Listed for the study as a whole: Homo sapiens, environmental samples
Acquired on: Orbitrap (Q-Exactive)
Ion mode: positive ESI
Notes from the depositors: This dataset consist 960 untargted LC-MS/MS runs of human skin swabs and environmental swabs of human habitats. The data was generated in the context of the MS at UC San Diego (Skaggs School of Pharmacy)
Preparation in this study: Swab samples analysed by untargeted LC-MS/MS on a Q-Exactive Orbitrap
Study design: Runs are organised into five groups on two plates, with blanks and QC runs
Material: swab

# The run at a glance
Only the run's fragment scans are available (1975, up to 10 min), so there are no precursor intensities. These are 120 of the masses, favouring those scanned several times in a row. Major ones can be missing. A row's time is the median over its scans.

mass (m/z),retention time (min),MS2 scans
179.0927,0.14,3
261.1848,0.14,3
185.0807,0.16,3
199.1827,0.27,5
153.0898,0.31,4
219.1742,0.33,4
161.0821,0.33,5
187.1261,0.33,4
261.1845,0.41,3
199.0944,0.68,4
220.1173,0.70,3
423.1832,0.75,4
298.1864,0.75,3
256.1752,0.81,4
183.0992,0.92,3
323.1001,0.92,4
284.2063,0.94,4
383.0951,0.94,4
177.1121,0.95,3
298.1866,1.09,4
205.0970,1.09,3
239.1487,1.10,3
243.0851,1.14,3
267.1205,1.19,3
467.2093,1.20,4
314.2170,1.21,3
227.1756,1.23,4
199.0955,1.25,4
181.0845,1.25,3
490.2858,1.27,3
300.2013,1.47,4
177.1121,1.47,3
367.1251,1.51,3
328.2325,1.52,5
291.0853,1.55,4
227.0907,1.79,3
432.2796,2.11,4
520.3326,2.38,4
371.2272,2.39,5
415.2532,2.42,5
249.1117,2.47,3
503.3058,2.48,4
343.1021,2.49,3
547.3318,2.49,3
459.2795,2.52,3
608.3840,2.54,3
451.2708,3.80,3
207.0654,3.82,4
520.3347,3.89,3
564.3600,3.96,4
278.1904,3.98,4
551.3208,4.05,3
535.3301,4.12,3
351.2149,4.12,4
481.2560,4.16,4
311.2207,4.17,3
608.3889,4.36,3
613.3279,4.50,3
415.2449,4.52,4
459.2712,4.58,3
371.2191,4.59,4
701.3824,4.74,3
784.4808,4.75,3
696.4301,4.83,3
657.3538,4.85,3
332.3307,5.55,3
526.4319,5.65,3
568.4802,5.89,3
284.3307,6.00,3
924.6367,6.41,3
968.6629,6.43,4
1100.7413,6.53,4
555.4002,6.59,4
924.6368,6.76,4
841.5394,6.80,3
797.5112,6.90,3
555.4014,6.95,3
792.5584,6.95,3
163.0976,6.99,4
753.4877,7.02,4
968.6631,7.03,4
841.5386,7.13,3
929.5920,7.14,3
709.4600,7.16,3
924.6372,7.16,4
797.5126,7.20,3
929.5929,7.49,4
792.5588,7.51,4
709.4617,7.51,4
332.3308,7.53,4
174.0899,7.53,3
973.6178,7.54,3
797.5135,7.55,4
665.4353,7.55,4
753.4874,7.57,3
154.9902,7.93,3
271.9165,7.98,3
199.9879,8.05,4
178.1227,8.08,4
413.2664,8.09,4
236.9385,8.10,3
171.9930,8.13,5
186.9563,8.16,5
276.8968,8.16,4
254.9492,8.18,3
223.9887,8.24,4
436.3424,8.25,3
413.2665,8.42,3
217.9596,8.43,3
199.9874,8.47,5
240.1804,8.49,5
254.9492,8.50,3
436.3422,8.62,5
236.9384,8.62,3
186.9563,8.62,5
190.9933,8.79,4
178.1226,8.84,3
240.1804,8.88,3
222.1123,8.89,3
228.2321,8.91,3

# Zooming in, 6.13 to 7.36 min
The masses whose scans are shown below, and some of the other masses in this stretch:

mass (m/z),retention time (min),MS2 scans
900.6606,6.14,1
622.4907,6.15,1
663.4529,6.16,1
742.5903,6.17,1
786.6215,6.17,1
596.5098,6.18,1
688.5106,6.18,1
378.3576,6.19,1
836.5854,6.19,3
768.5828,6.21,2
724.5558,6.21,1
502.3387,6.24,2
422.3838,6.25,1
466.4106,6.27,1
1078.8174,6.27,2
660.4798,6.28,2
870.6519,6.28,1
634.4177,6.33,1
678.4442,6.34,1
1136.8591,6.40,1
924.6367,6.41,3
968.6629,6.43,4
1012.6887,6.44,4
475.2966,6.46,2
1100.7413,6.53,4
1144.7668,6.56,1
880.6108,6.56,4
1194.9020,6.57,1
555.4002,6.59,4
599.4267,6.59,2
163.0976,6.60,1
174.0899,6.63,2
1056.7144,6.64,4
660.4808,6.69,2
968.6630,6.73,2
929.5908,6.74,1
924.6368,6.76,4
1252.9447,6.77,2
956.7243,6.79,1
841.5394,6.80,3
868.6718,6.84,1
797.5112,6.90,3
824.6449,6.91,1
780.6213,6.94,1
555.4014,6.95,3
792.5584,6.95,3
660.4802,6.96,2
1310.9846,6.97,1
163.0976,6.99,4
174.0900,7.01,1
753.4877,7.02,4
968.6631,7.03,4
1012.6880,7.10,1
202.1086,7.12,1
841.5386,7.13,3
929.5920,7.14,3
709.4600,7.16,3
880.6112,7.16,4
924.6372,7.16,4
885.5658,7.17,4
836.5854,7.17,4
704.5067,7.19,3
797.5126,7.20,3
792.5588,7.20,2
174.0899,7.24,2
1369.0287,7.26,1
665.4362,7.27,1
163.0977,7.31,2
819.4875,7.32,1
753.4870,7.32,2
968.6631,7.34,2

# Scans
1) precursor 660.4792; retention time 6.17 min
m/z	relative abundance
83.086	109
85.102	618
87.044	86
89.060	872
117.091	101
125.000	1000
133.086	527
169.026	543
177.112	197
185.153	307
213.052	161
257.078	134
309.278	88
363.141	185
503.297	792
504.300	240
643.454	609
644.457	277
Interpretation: C32H71NO10P+; most likely C32H67O10P as [M+NH4]+. No structure assigned.
Possible structures for C32H67O10P [M+NH4]+ (probability): bis[2-[2-(2-decoxyethoxy)ethoxy]ethyl] hydrogen phosphate, CCCCCCCCCCOCCOCCOCCOP(=O)(O)OCCOCCOCCOCCCCCCCCCC 0.38; other 0.62
Peaks: 643.454 C32H68O10P+ (loss of NH3); 503.297 C22H48O10P+; 363.141 C12H28O10P+; 309.278 C20H37O2+; 257.078 C8H18O7P+; 213.052 C6H14O6P+; 185.153 C11H21O2+; 169.026 C4H10O5P+; 125.000 C2H6O4P+; 117.091 C6H13O2+; 89.060 C4H9O2+; 87.044 C4H7O2+; 85.102 C6H13+; 83.086 C6H11+

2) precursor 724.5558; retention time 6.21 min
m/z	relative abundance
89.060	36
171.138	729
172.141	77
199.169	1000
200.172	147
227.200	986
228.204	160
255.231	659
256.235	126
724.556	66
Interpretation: C38H78NO11+; most likely C38H74O11 as [M+NH4]+. No structure assigned. Likely class: Glycerolipids.
Possible structures for C38H74O11 [M+NH4]+ (probability): CCCCCCCCCCCC(=O)OCCOCCOCCOCCOCCOCCOCCOCCOC(=O)CCCCCCCCC 0.48; CCCCCCCCCCCCCC(=O)OCCOCCOCCOCCOCCOCCOCCOCCOC(=O)CCCCCCC (in silico) 0.06; other 0.46
Peaks: 724.556 C38H78NO11+ precursor; 255.231 C16H31O2+; 227.200 C14H27O2+; 199.169 C12H23O2+; 171.138 C10H19O2+

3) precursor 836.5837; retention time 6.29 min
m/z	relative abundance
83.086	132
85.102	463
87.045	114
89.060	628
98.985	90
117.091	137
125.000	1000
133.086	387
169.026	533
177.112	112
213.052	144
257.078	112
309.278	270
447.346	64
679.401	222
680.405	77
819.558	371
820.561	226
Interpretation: Neutral losses: NH3 to 819.558. Low-mass fragments fit 117.091 C6H13O2+, 89.060 C4H9O2+, 87.045 C4H7O2+, 85.102 C6H13+, 83.086 C6H11+. Commonly read as 89.060 (polyethylene glycol unit), though other structures fit.

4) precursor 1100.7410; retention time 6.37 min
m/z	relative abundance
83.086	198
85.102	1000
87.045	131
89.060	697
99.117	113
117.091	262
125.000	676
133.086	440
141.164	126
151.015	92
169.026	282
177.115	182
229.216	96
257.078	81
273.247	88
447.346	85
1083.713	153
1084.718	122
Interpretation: Neutral losses: NH3 to 1083.713. Low-mass fragments fit 141.164 C10H21+, 117.091 C6H13O2+, 99.117 C7H15+, 89.060 C4H9O2+, 87.045 C4H7O2+, 85.102 C6H13+, 83.086 C6H11+. Commonly read as 89.060 (polyethylene glycol unit), though other structures fit.

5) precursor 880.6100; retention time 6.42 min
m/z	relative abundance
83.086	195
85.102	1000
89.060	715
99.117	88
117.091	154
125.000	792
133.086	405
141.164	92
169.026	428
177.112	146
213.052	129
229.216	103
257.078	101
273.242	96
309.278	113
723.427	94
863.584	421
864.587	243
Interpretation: Neutral losses: NH3 to 863.584. Low-mass fragments fit 141.164 C10H21+, 117.091 C6H13O2+, 99.117 C7H15+, 89.060 C4H9O2+, 85.102 C6H13+, 83.086 C6H11+. Commonly read as 89.060 (polyethylene glycol unit), though other structures fit.

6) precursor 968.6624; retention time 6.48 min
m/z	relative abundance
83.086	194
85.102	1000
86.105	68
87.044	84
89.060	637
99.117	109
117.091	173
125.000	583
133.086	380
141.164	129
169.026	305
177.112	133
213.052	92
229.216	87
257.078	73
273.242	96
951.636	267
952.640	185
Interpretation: Neutral losses: NH3 to 951.636. Low-mass fragments fit 141.164 C10H21+, 117.091 C6H13O2+, 99.117 C7H15+, 89.060 C4H9O2+, 87.044 C4H7O2+, 85.102 C6H13+, 83.086 C6H11+. Commonly read as 89.060 (polyethylene glycol unit), though other structures fit.

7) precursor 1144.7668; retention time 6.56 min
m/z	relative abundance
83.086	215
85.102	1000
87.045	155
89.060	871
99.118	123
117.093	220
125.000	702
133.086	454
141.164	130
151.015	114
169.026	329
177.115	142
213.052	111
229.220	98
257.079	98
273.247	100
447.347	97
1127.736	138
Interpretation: Low-mass fragments fit 141.164 C10H21+, 89.060 C4H9O2+, 87.045 C4H7O2+, 85.102 C6H13+, 83.086 C6H11+. Commonly read as 89.060 (polyethylene glycol unit), though other structures fit.

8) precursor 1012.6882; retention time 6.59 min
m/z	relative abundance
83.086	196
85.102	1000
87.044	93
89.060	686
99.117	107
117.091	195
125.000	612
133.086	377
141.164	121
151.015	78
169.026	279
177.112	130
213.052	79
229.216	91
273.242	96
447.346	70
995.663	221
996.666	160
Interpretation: Neutral losses: NH3 to 995.663. Low-mass fragments fit 141.164 C10H21+, 117.091 C6H13O2+, 99.117 C7H15+, 89.060 C4H9O2+, 87.044 C4H7O2+, 85.102 C6H13+, 83.086 C6H11+. Commonly read as 89.060 (polyethylene glycol unit), though other structures fit.

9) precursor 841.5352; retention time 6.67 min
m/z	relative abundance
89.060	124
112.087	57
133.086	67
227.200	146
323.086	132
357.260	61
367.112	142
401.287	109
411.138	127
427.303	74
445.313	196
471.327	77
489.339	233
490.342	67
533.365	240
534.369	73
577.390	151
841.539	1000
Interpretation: Low-mass fragments fit 89.060 C4H9O2+. Commonly read as 89.060 (polyethylene glycol unit), though other structures fit.

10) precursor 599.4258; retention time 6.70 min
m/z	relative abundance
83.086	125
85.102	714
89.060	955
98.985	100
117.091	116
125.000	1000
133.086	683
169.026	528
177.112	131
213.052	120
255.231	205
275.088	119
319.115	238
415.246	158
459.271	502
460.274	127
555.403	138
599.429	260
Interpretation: Low-mass fragments fit 117.091 C6H13O2+, 89.060 C4H9O2+, 85.102 C6H13+, 83.086 C6H11+. Commonly read as 89.060 (polyethylene glycol unit), though other structures fit.

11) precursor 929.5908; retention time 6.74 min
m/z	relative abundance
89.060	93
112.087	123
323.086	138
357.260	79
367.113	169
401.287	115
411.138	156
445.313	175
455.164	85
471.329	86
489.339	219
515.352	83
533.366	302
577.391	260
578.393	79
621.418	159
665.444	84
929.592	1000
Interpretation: C44H91NaO16P+; most likely C44H91O16P as [M+Na]+. No structure assigned. Another ion of the same compound would help confirm this.
Peaks: 929.592 C44H91NaO16P+ precursor; 665.444 C32H66NaO12+; 621.418 C30H62NaO11+; 577.391 C28H58NaO10+; 533.366 C26H54NaO9+; 445.313 C22H46NaO7+; 401.287 C20H42NaO6+; 89.060 C4H9O2+

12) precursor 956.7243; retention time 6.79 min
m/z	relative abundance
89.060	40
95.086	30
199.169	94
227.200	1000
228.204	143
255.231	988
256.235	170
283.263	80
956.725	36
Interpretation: C50H102NO15+; most likely C50H98O15 as [M+NH4]+. No structure assigned. Likely class: Glycerolipids.
Possible structures for C50H98O15 [M+NH4]+ (probability): CCCCCCCCCCCCCC(=O)OCCOCCOCCOCCOCCOCCOCCOCCOCCOCCOCCOCCOC(=O)CCCCCCCCCCC (in silico) 0.22; other 0.78
Peaks: 956.725 C50H102NO15+ precursor; 283.263 C18H35O2+; 255.231 C16H31O2+; 227.200 C14H27O2+; 199.169 C12H23O2+; 89.060 C4H9O2+

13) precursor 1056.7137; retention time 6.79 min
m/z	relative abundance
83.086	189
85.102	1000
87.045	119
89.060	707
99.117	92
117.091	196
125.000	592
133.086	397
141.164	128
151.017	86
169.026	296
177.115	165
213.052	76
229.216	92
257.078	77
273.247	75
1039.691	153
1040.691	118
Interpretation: Neutral losses: NH3 to 1039.691. Low-mass fragments fit 141.164 C10H21+, 117.091 C6H13O2+, 99.117 C7H15+, 89.060 C4H9O2+, 85.102 C6H13+, 83.086 C6H11+. Commonly read as 89.060 (polyethylene glycol unit), though other structures fit.

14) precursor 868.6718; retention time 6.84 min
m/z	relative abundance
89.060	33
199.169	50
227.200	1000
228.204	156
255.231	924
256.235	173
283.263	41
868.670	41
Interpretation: C46H94NO13+; most likely C46H90O13 as [M+NH4]+. No structure assigned. Likely class: Glycerolipids.
Possible structures for C46H90O13 [M+NH4]+ (probability): CCCCCCCCCCCCCC(=O)OCCOCCOCCOCCOCCOCCOCCOCCOCCOCCOC(=O)CCCCCCCCCCC (in silico) 0.22; other 0.78
Peaks: 868.670 C46H94NO13+ precursor; 283.263 C18H35O2+; 255.231 C16H31O2+; 227.200 C14H27O2+; 199.169 C12H23O2+

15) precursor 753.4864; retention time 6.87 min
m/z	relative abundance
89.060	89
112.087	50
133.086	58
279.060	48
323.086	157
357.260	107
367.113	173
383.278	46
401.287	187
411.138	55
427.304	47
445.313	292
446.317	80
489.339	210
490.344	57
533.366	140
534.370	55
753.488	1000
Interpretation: [M+Na]+ of C36H75O12P; probably CCCCCCCCCCOCCOCCOCCOCCOP(=O)(O)OCCOCCOCCOCCOCCCCCCCCCC or a near isomer. Likely class: Organic phosphoric acids and derivatives. Another ion of the same compound would help confirm this.
Peaks: 753.488 C36H75NaO12P+ precursor; 533.366 C26H54NaO9+; 489.339 C24H50NaO8+; 445.313 C22H46NaO7+; 427.304 C22H44NaO6+; 401.287 C20H42NaO6+; 357.260 C18H38NaO5+; 279.060 C8H17NaO7P+; 89.060 C4H9O2+

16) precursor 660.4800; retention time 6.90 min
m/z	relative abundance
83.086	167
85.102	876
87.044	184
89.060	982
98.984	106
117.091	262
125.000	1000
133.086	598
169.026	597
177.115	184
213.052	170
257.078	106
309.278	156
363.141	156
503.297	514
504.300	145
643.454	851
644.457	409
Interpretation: C32H71NO10P+; most likely C32H67O10P as [M+NH4]+. No structure assigned.
Possible structures for C32H67O10P [M+NH4]+ (probability): bis[2-[2-(2-decoxyethoxy)ethoxy]ethyl] hydrogen phosphate, CCCCCCCCCCOCCOCCOCCOP(=O)(O)OCCOCCOCCOCCCCCCCCCC 0.38; other 0.62
Peaks: 643.454 C32H68O10P+ (loss of NH3); 503.297 C22H48O10P+; 363.141 C12H28O10P+; 309.278 C20H37O2+; 257.078 C8H18O7P+; 213.052 C6H14O6P+; 169.026 C4H10O5P+; 125.000 C2H6O4P+; 117.091 C6H13O2+; 98.984 H4O4P+; 89.060 C4H9O2+; 87.044 C4H7O2+; 85.102 C6H13+; 83.086 C6H11+

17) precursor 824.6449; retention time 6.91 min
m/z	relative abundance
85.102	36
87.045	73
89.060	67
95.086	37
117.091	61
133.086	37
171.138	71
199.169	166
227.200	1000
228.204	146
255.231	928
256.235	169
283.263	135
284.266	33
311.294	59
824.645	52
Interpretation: C44H90NO12+; most likely C44H86O12 as [M+NH4]+. No structure assigned. Likely class: Glycerolipids.
Possible structures for C44H86O12 [M+NH4]+ (probability): CCCCCCCCCCCCCC(=O)OCCOCCOCCOCCOCCOCCOCCOCCOCCOC(=O)CCCCCCCCCCC (in silico) 0.21; other 0.79
Peaks: 824.645 C44H90NO12+ precursor; 311.294 C20H39O2+; 283.263 C18H35O2+; 255.231 C16H31O2+; 227.200 C14H27O2+; 199.169 C12H23O2+; 171.138 C10H19O2+; 117.091 C6H13O2+; 87.045 C4H7O2+

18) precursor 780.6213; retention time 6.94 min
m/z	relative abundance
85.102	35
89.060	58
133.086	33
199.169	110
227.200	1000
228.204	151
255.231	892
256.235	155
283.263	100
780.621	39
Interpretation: C42H86NO11+; most likely C42H82O11 as [M+NH4]+. No structure assigned. Likely class: Glycerolipids.
Possible structures for C42H82O11 [M+NH4]+ (probability): CCCCCCCCCCCCCC(=O)OCCOCCOCCOCCOCCOCCOCCOCCOC(=O)CCCCCCCCCCC (in silico) 0.21; other 0.79
Peaks: 780.621 C42H86NO11+ precursor; 283.263 C18H35O2+; 255.231 C16H31O2+; 227.200 C14H27O2+; 199.169 C12H23O2+

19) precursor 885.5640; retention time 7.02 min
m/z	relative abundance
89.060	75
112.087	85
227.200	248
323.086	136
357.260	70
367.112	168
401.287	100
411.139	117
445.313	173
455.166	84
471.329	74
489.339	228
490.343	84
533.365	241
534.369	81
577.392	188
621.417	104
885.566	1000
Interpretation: Low-mass fragments fit 89.060 C4H9O2+. Commonly read as 89.060 (polyethylene glycol unit), though other structures fit.

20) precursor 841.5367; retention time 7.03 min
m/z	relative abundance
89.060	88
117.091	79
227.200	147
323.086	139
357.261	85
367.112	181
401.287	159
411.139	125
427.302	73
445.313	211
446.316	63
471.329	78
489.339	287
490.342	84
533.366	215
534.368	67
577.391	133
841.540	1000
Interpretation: Low-mass fragments fit 117.091 C6H13O2+, 89.060 C4H9O2+. Commonly read as 89.060 (polyethylene glycol unit), though other structures fit.

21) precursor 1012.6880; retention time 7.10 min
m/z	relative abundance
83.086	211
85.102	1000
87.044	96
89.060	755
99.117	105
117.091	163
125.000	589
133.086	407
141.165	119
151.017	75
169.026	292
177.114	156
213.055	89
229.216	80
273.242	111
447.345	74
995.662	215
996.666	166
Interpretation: Neutral losses: NH3 to 995.662. Low-mass fragments fit 117.091 C6H13O2+, 99.117 C7H15+, 89.060 C4H9O2+, 87.044 C4H7O2+, 85.102 C6H13+, 83.086 C6H11+. Commonly read as 89.060 (polyethylene glycol unit), though other structures fit.

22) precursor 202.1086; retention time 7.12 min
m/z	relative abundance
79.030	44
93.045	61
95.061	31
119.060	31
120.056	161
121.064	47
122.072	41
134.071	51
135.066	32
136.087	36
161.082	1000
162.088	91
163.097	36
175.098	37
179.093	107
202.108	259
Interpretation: The ion is C10H12N5+.
Peaks: 202.108 C10H12N5+ precursor; 161.082 C8H9N4+ (loss of C2H3N); 134.071 C7H8N3+ (loss of C3H4N2); 122.072 C6H8N3+ (loss of C4H4N2); 120.056 C6H6N3+ (loss of C4H6N2); 93.045 C5H5N2+; 79.030 C4H3N2+

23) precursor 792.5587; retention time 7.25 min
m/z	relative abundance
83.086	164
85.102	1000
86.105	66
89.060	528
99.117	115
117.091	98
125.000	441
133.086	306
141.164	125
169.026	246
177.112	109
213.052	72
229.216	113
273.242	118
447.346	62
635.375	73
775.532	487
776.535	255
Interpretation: Neutral losses: NH3 to 775.532. Low-mass fragments fit 141.164 C10H21+, 117.091 C6H13O2+, 99.117 C7H15+, 89.060 C4H9O2+, 85.102 C6H13+, 83.086 C6H11+. Commonly read as 89.060 (polyethylene glycol unit), though other structures fit.

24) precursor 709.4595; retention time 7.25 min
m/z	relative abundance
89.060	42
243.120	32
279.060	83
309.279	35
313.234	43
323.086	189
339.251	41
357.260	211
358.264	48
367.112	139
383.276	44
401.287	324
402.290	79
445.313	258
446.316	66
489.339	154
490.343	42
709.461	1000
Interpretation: Low-mass fragments fit 89.060 C4H9O2+.

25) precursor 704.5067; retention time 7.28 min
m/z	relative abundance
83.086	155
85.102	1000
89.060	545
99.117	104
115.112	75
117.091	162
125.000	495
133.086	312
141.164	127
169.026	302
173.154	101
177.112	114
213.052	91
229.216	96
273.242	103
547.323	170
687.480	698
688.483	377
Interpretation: Neutral losses: NH3 to 687.480. Low-mass fragments fit 141.164 C10H21+, 117.091 C6H13O2+, 115.112 C7H15O+, 99.117 C7H15+, 89.060 C4H9O2+, 85.102 C6H13+, 83.086 C6H11+. Commonly read as 89.060 (polyethylene glycol unit), though other structures fit. Formula candidates: C39H71NNaO8+ 0.38.

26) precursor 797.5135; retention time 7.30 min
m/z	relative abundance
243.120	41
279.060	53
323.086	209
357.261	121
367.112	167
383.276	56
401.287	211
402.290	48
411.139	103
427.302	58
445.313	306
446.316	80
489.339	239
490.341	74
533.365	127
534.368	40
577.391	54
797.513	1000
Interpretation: Unknown.

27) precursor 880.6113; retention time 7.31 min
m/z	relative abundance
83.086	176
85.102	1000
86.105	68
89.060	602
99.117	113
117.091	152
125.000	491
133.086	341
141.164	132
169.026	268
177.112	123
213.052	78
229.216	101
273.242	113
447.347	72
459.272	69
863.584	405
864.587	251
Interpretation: Neutral losses: NH3 to 863.584. Low-mass fragments fit 141.164 C10H21+, 117.091 C6H13O2+, 99.117 C7H15+, 89.060 C4H9O2+, 85.102 C6H13+, 83.086 C6H11+. Commonly read as 89.060 (polyethylene glycol unit), though other structures fit.

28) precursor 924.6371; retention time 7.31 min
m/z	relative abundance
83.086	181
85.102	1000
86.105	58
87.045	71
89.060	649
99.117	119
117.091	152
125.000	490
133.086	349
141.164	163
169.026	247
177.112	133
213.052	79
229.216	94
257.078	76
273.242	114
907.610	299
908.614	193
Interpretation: C44H95NO16P+; most likely C44H91O16P as [M+NH4]+. No structure assigned. Likely class: Organic phosphoric acids and derivatives.
Possible structures for C44H91O16P [M+NH4]+ (probability): CCCCCCCCCCOCCOCCOCCOCCOCCOCCOP(=O)(O)OCCOCCOCCOCCOCCOCCOCCCCCCCCCC 0.20; CCCCCCCCCCOCCOCCOCCOCCOCCOCCOCCOCCOCCOCCOCCOCCOP(=O)(O)OCCCCCCCCCC (in silico) 0.03; other 0.77
Peaks: 907.610 C44H92O16P+ (loss of NH3); 273.242 C16H33O3+; 257.078 C8H18O7P+; 229.216 C14H29O2+; 213.052 C6H14O6P+; 169.026 C4H10O5P+; 141.164 C10H21+; 125.000 C2H6O4P+; 117.091 C6H13O2+; 99.117 C7H15+; 89.060 C4H9O2+; 87.045 C4H7O2+; 85.102 C6H13+; 83.086 C6H11+

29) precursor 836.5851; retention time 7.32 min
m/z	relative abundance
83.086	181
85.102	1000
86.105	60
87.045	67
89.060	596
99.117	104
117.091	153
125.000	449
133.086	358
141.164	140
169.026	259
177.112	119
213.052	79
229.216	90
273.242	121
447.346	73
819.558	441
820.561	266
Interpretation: Neutral losses: NH3 to 819.558. Low-mass fragments fit 141.164 C10H21+, 117.091 C6H13O2+, 99.117 C7H15+, 89.060 C4H9O2+, 87.045 C4H7O2+, 85.102 C6H13+, 83.086 C6H11+. Commonly read as 89.060 (polyethylene glycol unit), though other structures fit.

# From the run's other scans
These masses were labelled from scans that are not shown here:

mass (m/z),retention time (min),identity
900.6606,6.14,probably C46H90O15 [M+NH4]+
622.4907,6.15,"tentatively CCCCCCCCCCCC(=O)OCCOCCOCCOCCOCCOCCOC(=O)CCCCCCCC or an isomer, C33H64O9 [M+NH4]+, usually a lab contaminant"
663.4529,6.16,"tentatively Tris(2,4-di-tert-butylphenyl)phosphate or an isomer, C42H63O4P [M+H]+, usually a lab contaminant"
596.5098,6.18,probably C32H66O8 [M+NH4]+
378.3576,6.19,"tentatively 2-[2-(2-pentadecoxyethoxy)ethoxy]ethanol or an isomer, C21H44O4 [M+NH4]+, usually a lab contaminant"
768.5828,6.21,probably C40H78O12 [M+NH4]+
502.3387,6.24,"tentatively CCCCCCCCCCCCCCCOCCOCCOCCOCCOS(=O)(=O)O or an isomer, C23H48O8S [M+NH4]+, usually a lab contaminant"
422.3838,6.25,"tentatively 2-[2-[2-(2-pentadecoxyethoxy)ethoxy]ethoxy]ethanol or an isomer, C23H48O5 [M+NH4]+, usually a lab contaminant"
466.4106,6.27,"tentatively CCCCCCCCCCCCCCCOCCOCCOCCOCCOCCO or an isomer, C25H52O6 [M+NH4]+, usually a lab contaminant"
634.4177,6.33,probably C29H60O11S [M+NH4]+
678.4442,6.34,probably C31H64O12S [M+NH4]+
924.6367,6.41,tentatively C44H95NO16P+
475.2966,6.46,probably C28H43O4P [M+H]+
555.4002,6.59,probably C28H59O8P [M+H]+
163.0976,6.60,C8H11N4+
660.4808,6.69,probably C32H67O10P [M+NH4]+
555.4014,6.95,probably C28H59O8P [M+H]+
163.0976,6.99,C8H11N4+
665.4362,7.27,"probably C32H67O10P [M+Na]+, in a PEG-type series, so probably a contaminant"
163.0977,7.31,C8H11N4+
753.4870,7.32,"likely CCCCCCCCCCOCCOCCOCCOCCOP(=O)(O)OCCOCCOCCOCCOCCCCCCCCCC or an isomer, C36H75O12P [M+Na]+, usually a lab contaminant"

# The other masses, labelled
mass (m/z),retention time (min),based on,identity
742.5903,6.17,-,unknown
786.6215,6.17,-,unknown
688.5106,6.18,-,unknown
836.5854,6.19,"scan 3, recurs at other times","unknown (perhaps background, or a peak's tail)"
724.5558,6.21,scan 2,probably C38H74O11 [M+NH4]+
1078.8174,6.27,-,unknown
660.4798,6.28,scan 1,probably C32H67O10P [M+NH4]+
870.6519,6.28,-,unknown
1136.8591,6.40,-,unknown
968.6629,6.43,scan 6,unknown
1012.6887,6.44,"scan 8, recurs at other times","unknown (perhaps background, or a peak's tail)"
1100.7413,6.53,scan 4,unknown
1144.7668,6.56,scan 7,unknown
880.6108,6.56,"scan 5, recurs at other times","unknown (perhaps background, or a peak's tail)"
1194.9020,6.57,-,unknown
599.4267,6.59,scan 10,unknown
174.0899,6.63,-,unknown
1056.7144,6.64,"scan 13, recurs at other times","unknown (perhaps background, or a peak's tail)"
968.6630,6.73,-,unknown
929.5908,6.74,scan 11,probably C44H91O16P [M+Na]+
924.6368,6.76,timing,probably [M+NH4]+ of the molecule that gives 929.5908 (C44H91O16P)
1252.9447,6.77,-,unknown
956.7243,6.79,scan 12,probably C50H98O15 [M+NH4]+
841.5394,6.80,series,"probably a PEG-type polymer or detergent, in a series 44.026 Da apart in neutral mass"
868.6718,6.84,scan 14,probably C46H90O13 [M+NH4]+
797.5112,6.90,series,"probably a PEG-type polymer or detergent, in a series 44.026 Da apart in neutral mass"
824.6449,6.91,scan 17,probably C44H86O12 [M+NH4]+
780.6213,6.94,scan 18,probably C42H82O11 [M+NH4]+
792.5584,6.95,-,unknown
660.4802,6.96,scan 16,probably C32H67O10P [M+NH4]+
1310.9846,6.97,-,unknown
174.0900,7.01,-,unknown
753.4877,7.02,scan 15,"likely CCCCCCCCCCOCCOCCOCCOCCOP(=O)(O)OCCOCCOCCOCCOCCCCCCCCCC or an isomer, C36H75O12P [M+Na]+, usually a lab contaminant"
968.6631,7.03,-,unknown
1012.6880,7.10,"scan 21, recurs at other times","unknown (perhaps background, or a peak's tail)"
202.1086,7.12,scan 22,C10H12N5+
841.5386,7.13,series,"probably a PEG-type polymer or detergent, in a series 44.026 Da apart in neutral mass"
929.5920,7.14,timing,probably [M+Na]+ of the molecule that gives 924.6372 (C44H91O16P)
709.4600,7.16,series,"probably a PEG-type polymer or detergent, in a series 44.026 Da apart in neutral mass"
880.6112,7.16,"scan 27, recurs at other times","unknown (perhaps background, or a peak's tail)"
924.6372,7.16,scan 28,probably C44H91O16P [M+NH4]+
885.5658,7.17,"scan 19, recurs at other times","unknown (perhaps background, or a peak's tail)"
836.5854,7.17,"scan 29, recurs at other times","unknown (perhaps background, or a peak's tail)"
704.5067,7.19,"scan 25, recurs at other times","unknown (perhaps background, or a peak's tail)"
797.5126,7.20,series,"probably a PEG-type polymer or detergent, in a series 44.026 Da apart in neutral mass"
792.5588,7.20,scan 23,unknown
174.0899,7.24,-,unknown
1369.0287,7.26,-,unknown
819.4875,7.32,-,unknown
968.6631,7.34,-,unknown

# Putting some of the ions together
- At 6.74 min, 2 masses probably come from one molecule, C44H91O16P: 929.5908 [M+Na]+ and 924.6368 [M+NH4]+.
- At 7.16 min, 2 masses probably come from one molecule, C44H91O16P: 924.6372 [M+NH4]+ and 929.5920 [M+Na]+.